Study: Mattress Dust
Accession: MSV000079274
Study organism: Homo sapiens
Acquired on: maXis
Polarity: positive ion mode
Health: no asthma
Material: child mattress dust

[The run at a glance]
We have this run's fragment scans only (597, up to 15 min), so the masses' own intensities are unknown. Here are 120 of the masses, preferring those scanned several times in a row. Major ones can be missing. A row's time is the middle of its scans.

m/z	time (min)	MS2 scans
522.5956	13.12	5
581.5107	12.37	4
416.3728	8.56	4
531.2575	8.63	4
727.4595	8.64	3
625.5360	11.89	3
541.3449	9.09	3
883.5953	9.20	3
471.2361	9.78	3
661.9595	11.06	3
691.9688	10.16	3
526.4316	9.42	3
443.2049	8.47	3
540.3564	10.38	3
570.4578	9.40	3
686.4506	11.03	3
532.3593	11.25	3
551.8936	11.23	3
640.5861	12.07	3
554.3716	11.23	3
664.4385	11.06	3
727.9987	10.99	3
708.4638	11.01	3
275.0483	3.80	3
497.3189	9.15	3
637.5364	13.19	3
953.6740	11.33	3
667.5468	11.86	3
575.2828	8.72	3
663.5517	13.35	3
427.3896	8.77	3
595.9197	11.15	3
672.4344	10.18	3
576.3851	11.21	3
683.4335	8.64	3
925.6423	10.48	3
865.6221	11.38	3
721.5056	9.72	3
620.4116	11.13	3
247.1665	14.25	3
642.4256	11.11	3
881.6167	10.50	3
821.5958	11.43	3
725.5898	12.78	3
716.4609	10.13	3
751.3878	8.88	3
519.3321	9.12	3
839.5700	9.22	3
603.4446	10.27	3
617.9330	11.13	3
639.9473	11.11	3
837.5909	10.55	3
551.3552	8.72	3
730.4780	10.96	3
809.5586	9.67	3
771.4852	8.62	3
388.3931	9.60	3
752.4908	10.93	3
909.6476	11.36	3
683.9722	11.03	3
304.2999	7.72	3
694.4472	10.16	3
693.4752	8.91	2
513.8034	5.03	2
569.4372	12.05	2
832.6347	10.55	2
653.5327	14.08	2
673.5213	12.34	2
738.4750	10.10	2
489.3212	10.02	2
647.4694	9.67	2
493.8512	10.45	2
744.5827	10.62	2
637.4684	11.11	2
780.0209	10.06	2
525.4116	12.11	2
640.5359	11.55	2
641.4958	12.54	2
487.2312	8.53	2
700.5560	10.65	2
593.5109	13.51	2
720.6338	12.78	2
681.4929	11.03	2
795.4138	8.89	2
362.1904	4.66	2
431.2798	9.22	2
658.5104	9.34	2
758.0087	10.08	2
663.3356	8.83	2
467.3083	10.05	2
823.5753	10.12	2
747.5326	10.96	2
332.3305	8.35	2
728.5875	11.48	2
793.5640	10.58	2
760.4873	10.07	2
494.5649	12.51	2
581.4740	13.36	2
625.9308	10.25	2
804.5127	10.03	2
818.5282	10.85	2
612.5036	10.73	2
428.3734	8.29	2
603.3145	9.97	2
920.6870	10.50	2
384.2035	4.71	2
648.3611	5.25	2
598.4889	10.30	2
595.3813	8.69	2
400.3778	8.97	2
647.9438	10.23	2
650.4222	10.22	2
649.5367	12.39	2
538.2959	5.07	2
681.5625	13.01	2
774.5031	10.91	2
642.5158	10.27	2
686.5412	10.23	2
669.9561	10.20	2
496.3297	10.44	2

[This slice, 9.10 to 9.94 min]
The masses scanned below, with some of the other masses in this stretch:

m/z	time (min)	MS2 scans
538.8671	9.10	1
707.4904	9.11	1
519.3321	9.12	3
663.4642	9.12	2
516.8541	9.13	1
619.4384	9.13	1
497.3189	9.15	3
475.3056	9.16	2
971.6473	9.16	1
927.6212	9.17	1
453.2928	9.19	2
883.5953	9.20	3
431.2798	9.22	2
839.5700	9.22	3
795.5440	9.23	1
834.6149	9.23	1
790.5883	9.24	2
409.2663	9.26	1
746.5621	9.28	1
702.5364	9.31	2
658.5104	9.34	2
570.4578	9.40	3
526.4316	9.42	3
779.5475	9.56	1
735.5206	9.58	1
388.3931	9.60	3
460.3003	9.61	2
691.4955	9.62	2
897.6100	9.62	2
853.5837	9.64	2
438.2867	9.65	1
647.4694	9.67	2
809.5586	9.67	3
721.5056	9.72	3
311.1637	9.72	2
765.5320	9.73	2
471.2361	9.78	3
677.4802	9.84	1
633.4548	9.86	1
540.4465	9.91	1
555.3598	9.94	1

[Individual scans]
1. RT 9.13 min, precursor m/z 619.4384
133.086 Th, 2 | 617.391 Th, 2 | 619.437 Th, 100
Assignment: Best ion formula, uncertain: C31H64NaO10+. Another ion of the same compound would help confirm this.

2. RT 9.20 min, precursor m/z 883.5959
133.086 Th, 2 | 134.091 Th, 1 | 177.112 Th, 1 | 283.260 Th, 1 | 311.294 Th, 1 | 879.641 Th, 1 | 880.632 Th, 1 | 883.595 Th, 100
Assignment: Best ion formula, uncertain: C43H88NaO16+. Another ion of the same compound would help confirm this.
Assigned peaks: 883.595: C43H88NaO16+ (precursor) | 311.294: C20H39O2+ | 283.260: C18H35O2+

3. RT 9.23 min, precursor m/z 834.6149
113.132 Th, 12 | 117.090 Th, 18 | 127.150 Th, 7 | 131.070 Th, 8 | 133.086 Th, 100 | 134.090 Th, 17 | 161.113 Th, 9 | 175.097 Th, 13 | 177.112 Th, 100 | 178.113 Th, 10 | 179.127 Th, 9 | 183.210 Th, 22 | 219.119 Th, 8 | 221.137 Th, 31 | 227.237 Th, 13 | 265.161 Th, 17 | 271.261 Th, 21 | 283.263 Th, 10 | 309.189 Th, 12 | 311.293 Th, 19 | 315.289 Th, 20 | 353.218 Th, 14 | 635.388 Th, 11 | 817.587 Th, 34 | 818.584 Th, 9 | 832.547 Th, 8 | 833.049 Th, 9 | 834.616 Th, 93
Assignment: Best ion formula, uncertain: C41H88NO15+.
Structure candidates for C41H84O15 [M+NH4]+, most likely first: 0.33 CCCCCCCCCCCCCOCCOCCOCCOCCOCCOCCOCCOCCOCCOCCOCCOCCOCCOCCO | 0.08 CC(C)CCCCCCCCCCOCCOCCOCCOCCOCCOCCOCCOCCOCCOCCOCCOCCOCCOCCO | 0.59 other
Assigned peaks: 834.616: C41H88NO15+ (precursor) | 818.584: C40H84NO15+ loss of CH4 | 817.587: C41H85O15+ loss of NH3 | 635.388: C28H59O15+ | 353.218: C16H33O8+ | 315.289: C19H39O3+ | 311.293: C20H39O2+ | 309.189: C14H29O7+ | 283.263: C18H35O2+ | 271.261: C17H35O2+ | 265.161: C19H21O+ | 227.237: C15H31O+ | 221.137: C10H21O5+ | 219.119: C17H15+ | 183.210: C13H27+ | 179.127: C8H19O4+ | 175.097: C8H15O4+ | 131.070: C6H11O3+ | 117.090: C6H13O2+ | 113.132: C8H17+

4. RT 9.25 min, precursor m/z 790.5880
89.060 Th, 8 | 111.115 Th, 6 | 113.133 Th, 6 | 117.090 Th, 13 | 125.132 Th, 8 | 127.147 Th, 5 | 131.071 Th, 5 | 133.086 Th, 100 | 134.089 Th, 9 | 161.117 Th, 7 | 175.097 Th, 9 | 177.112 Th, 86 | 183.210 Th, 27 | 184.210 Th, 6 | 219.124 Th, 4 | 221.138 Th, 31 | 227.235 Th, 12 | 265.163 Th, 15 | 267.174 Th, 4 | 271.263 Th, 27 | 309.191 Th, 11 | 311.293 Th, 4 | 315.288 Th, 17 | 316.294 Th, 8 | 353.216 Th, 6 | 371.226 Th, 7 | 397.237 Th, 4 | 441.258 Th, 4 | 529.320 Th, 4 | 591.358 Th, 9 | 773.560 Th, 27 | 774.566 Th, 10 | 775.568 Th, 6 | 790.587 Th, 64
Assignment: Best ion formula, uncertain: C39H84NO14+.
Structure candidates for C39H80O14 [M+NH4]+, most likely first: 0.22 CCCCCCCCCCCCCOCCOCCOCCOCCOCCOCCOCCOCCOCCOCCOCCOCCOCCO | 0.04 CC(C)CCCCCCCCCCOCCOCCOCCOCCOCCOCCOCCOCCOCCOCCOCCOCCOCCO | 0.74 other
Assigned peaks: 790.587: C39H84NO14+ (precursor) | 773.560: C39H81O14+ loss of NH3 | 591.358: C26H55O14+ | 397.237: C25H33O4+ | 353.216: C16H33O8+ | 315.288: C19H39O3+ | 311.293: C20H39O2+ | 309.191: C14H29O7+ | 271.263: C17H35O2+ | 267.174: C19H23O+ | 265.163: C12H25O6+ | 227.235: C15H31O+ | 221.138: C10H21O5+ | 219.124: C10H19O5+ | 183.210: C13H27+ | 175.097: C8H15O4+ | 161.117: C8H17O3+ | 131.071: C6H11O3+ | 127.147: C9H19+ | 125.132: C9H17+ | 117.090: C6H13O2+ | 113.133: C8H17+ | 89.060: C4H9O2+

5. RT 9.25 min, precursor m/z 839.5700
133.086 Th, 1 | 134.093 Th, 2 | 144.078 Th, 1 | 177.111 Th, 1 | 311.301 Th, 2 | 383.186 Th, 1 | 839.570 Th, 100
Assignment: Likely formula C41H84O15 ([M+Na]+, ion C41H84NaO15+). Another ion of the same compound would help confirm this.

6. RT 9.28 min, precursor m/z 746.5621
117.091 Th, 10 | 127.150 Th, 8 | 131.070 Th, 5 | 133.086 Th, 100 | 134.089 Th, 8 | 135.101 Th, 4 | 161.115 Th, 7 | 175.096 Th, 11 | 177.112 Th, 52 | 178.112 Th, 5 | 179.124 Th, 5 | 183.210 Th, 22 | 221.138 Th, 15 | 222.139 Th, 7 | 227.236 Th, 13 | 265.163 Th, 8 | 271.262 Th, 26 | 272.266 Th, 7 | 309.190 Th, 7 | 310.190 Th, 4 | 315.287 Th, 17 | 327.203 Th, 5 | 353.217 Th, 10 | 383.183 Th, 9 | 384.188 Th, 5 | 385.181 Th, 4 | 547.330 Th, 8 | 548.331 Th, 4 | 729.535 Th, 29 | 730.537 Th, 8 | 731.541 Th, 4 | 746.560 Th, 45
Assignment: Best ion formula, uncertain: C37H80NO13+.
Structure candidates for C37H76O13 [M+NH4]+, most likely first: 0.28 CCCCCCCCCCCCCOCCOCCOCCOCCOCCOCCOCCOCCOCCOCCOCCOCCO | 0.04 CC(C)CCCCCCCCCCOCCOCCOCCOCCOCCOCCOCCOCCOCCOCCOCCOCCO | 0.03 CCCCCCC(CCCCC)COCCOCCOCCOCCOCCOCCOCCOCCOCCOCCOCCOCCO | 0.65 other
Assigned peaks: 746.560: C37H80NO13+ (precursor) | 729.535: C37H77O13+ loss of NH3 | 548.331: C23H50NO13+ | 547.330: C24H51O13+ | 384.188: C15H30NO10+ | 353.217: C16H33O8+ | 327.203: C14H31O8+ | 315.287: C19H39O3+ | 309.190: C14H29O7+ | 271.262: C17H35O2+ | 265.163: C12H25O6+ | 227.236: C15H31O+ | 221.138: C10H21O5+ | 183.210: C13H27+ | 175.096: C8H15O4+ | 161.115: C8H17O3+ | 135.101: C6H15O3+ | 131.070: C6H11O3+ | 127.150: C9H19+ | 117.091: C6H13O2+

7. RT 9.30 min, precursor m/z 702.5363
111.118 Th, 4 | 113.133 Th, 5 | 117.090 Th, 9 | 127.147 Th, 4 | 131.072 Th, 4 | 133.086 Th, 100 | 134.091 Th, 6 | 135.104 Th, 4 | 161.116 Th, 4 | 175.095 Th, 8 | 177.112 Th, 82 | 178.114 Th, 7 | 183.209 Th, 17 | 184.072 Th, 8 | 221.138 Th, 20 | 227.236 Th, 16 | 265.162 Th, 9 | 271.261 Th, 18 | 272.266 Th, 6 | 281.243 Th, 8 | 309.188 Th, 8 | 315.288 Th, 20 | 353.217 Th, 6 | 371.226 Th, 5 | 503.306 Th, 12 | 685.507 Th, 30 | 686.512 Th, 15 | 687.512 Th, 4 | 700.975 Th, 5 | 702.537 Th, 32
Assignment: Likely formula C35H72O12 ([M+NH4]+, ion C35H76NO12+).
Structure candidates for C35H72O12 [M+NH4]+, most likely first: 0.32 CCCCCCCCCCCCCOCCOCCOCCOCCOCCOCCOCCOCCOCCOCCOCCO | 0.04 CC(C)CCCCCCCCCCOCCOCCOCCOCCOCCOCCOCCOCCOCCOCCOCCO | 0.64 other
Assigned peaks: 702.537: C35H76NO12+ (precursor) | 686.512: C34H72NO12+ loss of CH4 | 685.507: C35H73O12+ loss of NH3 | 503.306: C22H47O12+ | 353.217: C16H33O8+ | 315.288: C19H39O3+ | 271.261: C17H35O2+ | 265.162: C12H25O6+ | 227.236: C15H31O+ | 221.138: C10H21O5+ | 183.209: C13H27+ | 175.095: C8H15O4+ | 161.116: C8H17O3+ | 127.147: C9H19+ | 117.090: C6H13O2+ | 113.133: C8H17+ | 111.118: C8H15+

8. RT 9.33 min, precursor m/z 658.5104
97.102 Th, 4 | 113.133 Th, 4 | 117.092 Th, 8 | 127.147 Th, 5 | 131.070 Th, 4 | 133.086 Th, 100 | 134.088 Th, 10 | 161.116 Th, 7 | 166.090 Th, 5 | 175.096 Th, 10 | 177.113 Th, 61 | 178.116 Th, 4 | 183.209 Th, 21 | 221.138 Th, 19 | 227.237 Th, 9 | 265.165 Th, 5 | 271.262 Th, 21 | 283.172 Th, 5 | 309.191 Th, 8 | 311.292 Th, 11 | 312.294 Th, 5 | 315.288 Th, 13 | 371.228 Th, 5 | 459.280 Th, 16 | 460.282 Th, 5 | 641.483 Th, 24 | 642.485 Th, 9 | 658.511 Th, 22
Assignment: Tentatively C13-Alcohol-10-ethoxylate, CCCCCCCCCCCCCOCCOCCOCCOCCOCCOCCOCCOCCOCCOCCO or a related isomer (C33H68O11, [M+NH4]+).
Structure candidates for C33H68O11 [M+NH4]+, most likely first: 0.41 C13-Alcohol-10-ethoxylate, CCCCCCCCCCCCCOCCOCCOCCOCCOCCOCCOCCOCCOCCOCCO | 0.04 CC(C)CCCCCCCCCCOCCOCCOCCOCCOCCOCCOCCOCCOCCOCCO | 0.55 other
Assigned peaks: 658.511: C33H72NO11+ (precursor) | 641.483: C33H69O11+ loss of NH3 | 459.280: C20H43O11+ | 371.228: C16H35O9+ | 315.288: C19H39O3+ | 311.292: C20H39O2+ | 309.191: C14H29O7+ | 271.262: C17H35O2+ | 265.165: C12H25O6+ | 227.237: C15H31O+ | 221.138: C10H21O5+ | 183.209: C13H27+ | 175.096: C8H15O4+ | 161.116: C8H17O3+ | 131.070: C6H11O3+ | 127.147: C9H19+ | 117.092: C6H13O2+ | 113.133: C8H17+ | 97.102: C7H13+

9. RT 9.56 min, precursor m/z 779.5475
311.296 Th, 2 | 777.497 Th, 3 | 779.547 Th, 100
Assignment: Best ion formula, uncertain: C39H80NaO13+. Another ion of the same compound would help confirm this.

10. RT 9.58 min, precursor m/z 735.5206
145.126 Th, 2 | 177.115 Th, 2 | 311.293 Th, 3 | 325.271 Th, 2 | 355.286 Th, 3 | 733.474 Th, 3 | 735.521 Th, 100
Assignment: Likely formula C37H76O12 ([M+Na]+, ion C37H76NaO12+). Another ion of the same compound would help confirm this.
Assigned peaks: 735.521: C37H76NaO12+ (precursor) | 311.293: C20H39O2+

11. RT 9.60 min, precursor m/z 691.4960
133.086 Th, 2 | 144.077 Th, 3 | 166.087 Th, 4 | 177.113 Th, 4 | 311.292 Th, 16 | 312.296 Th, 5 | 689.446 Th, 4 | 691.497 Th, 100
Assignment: Likely formula C35H72O11 ([M+Na]+, ion C35H72NaO11+). This scan alone may not settle the call.
Structure candidates for C35H72O11 [M+Na]+, most likely first: 0.32 CCCCCCCCCCCCCCCOCCOCCOCCOCCOCCOCCOCCOCCOCCOCCO | 0.06 CCCCCCCCCCCCCOCCOCCOCCOCCOCCOCCOCCOCCOCCOCCOCC | 0.03 CCCCCCCCCCCCOCC(C)OCC(C)OCC(C)OCCOCCOCCOCCOCCOCCOCCO | 0.59 other
Assigned peaks: 691.497: C35H72NaO11+ (precursor) | 311.292: C20H39O2+

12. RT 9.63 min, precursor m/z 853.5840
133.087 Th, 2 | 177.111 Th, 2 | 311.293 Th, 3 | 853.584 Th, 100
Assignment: Likely formula C42H86O15 ([M+Na]+, ion C42H86NaO15+). Another ion of the same compound would help confirm this.
Assigned peaks: 853.584: C42H86NaO15+ (precursor) | 311.293: C20H39O2+

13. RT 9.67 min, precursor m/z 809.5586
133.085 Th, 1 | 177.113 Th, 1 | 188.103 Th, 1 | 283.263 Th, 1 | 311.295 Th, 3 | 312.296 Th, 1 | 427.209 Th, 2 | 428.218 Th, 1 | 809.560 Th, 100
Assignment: Best ion formula, uncertain: C42H81O14+.
Structure candidates for C42H80O14 [M+H]+, most likely first: 0.43 CCCCCCCCCCCCCCCCCC(=O)OCCOCCOCCOCCOCCOCCOCCOCCOCCOC(=O)CCCCC(=O)O | 0.57 other
Assigned peaks: 809.560: C42H81O14+ (precursor) | 311.295: C20H39O2+ | 283.263: C18H35O2+

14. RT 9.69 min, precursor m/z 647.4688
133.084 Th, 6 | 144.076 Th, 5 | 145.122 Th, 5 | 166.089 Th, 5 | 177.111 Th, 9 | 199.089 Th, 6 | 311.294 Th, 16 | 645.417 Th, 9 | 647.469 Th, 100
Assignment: Best ion formula, uncertain: C33H68NaO10+. This scan alone may not settle the call.

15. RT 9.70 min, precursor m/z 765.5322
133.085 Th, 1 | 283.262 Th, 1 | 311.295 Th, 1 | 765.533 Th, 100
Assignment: Likely formula C38H78O13 ([M+Na]+, ion C38H78NaO13+). Another ion of the same compound would help confirm this.
Assigned peaks: 765.533: C38H78NaO13+ (precursor) | 311.295: C20H39O2+ | 283.262: C18H35O2+

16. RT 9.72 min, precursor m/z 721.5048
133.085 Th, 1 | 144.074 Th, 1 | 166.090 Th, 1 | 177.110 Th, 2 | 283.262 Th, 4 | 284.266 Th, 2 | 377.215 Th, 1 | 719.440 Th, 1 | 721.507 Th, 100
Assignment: Likely formula C36H74O12 ([M+Na]+, ion C36H74NaO12+). Another ion of the same compound would help confirm this.
Assigned peaks: 721.507: C36H74NaO12+ (precursor) | 283.262: C18H35O2+

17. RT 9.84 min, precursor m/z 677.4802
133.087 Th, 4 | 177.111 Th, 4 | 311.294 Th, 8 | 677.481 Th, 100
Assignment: Likely formula C34H70O11 ([M+Na]+, ion C34H70NaO11+). Another ion of the same compound would help confirm this.
Assigned peaks: 677.481: C34H70NaO11+ (precursor) | 311.294: C20H39O2+

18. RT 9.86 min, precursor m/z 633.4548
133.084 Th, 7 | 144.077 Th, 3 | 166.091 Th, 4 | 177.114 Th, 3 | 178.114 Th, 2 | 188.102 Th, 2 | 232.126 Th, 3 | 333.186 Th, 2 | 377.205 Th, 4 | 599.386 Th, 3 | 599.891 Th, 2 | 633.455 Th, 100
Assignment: The ion is C32H66NaO10+. Another ion of the same compound would help confirm this.

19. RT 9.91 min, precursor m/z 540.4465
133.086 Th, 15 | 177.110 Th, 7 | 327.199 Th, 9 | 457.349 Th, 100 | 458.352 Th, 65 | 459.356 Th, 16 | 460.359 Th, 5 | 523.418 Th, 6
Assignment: Likely formula C28H58O8 ([M+NH4]+, ion C28H62NO8+). Much of the strong signal is not assigned to this ion.

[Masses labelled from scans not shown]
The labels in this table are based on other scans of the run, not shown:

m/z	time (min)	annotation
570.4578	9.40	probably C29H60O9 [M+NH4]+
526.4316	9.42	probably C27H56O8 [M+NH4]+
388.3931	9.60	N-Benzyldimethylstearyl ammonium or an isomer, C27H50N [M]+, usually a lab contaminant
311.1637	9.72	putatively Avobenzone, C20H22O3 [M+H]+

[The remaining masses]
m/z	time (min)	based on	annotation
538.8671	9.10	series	likely an ethoxylated polymer, in a series 44.026 Da apart in neutral mass
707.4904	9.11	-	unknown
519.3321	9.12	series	likely an ethoxylated polymer, in a series 44.026 Da apart in neutral mass
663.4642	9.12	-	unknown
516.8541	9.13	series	likely an ethoxylated polymer, in a series 44.026 Da apart in neutral mass
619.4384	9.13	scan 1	tentatively C31H64NaO10+
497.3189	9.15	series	likely an ethoxylated polymer, in a series 44.026 Da apart in neutral mass
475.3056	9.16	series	likely an ethoxylated polymer, in a series 44.026 Da apart in neutral mass
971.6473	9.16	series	likely an ethoxylated polymer, in a series 44.026 Da apart in neutral mass
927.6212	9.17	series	likely an ethoxylated polymer, in a series 44.026 Da apart in neutral mass
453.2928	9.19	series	likely an ethoxylated polymer, in a series 44.026 Da apart in neutral mass
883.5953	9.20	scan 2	tentatively C43H88NaO16+, in a PEG-type series, so probably a contaminant
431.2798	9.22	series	likely an ethoxylated polymer, in a series 44.026 Da apart in neutral mass
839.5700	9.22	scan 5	probably C41H84O15 [M+Na]+, in a PEG-type series, so probably a contaminant
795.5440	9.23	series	likely an ethoxylated polymer, in a series 44.026 Da apart in neutral mass
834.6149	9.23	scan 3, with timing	probably [M+NH4]+ of the molecule that gives 839.5700 (C41H84O15), in a PEG-type series, so probably a contaminant
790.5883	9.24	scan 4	tentatively C39H84NO14+
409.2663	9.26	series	likely an ethoxylated polymer, in a series 44.026 Da apart in neutral mass
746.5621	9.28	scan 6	tentatively C37H80NO13+
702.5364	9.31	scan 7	probably C35H72O12 [M+NH4]+
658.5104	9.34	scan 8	tentatively C13-Alcohol-10-ethoxylate or an isomer, C33H68O11 [M+NH4]+, usually a lab contaminant
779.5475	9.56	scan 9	tentatively C39H80NaO13+
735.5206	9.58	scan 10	probably C37H76O12 [M+Na]+
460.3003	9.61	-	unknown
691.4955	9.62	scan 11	probably C35H72O11 [M+Na]+
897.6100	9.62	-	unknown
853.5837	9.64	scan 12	probably C42H86O15 [M+Na]+
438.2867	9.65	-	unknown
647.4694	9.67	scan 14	tentatively C33H68NaO10+
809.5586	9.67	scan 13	tentatively C42H81O14+
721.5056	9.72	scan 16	probably C36H74O12 [M+Na]+
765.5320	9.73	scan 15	probably C38H78O13 [M+Na]+
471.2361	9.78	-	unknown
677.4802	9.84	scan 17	probably C34H70O11 [M+Na]+
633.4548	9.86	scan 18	probably C32H66NaO10+
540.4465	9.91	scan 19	probably C28H58O8 [M+NH4]+ (the spectrum may be mixed)
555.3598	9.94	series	likely an ethoxylated polymer, in a series 44.026 Da apart in neutral mass

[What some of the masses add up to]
- At 9.22 min, 2 masses probably come from one molecule, C41H84O15, in a PEG-type series, so probably a contaminant: 839.5700 [M+Na]+ and 834.6149 [M+NH4]+.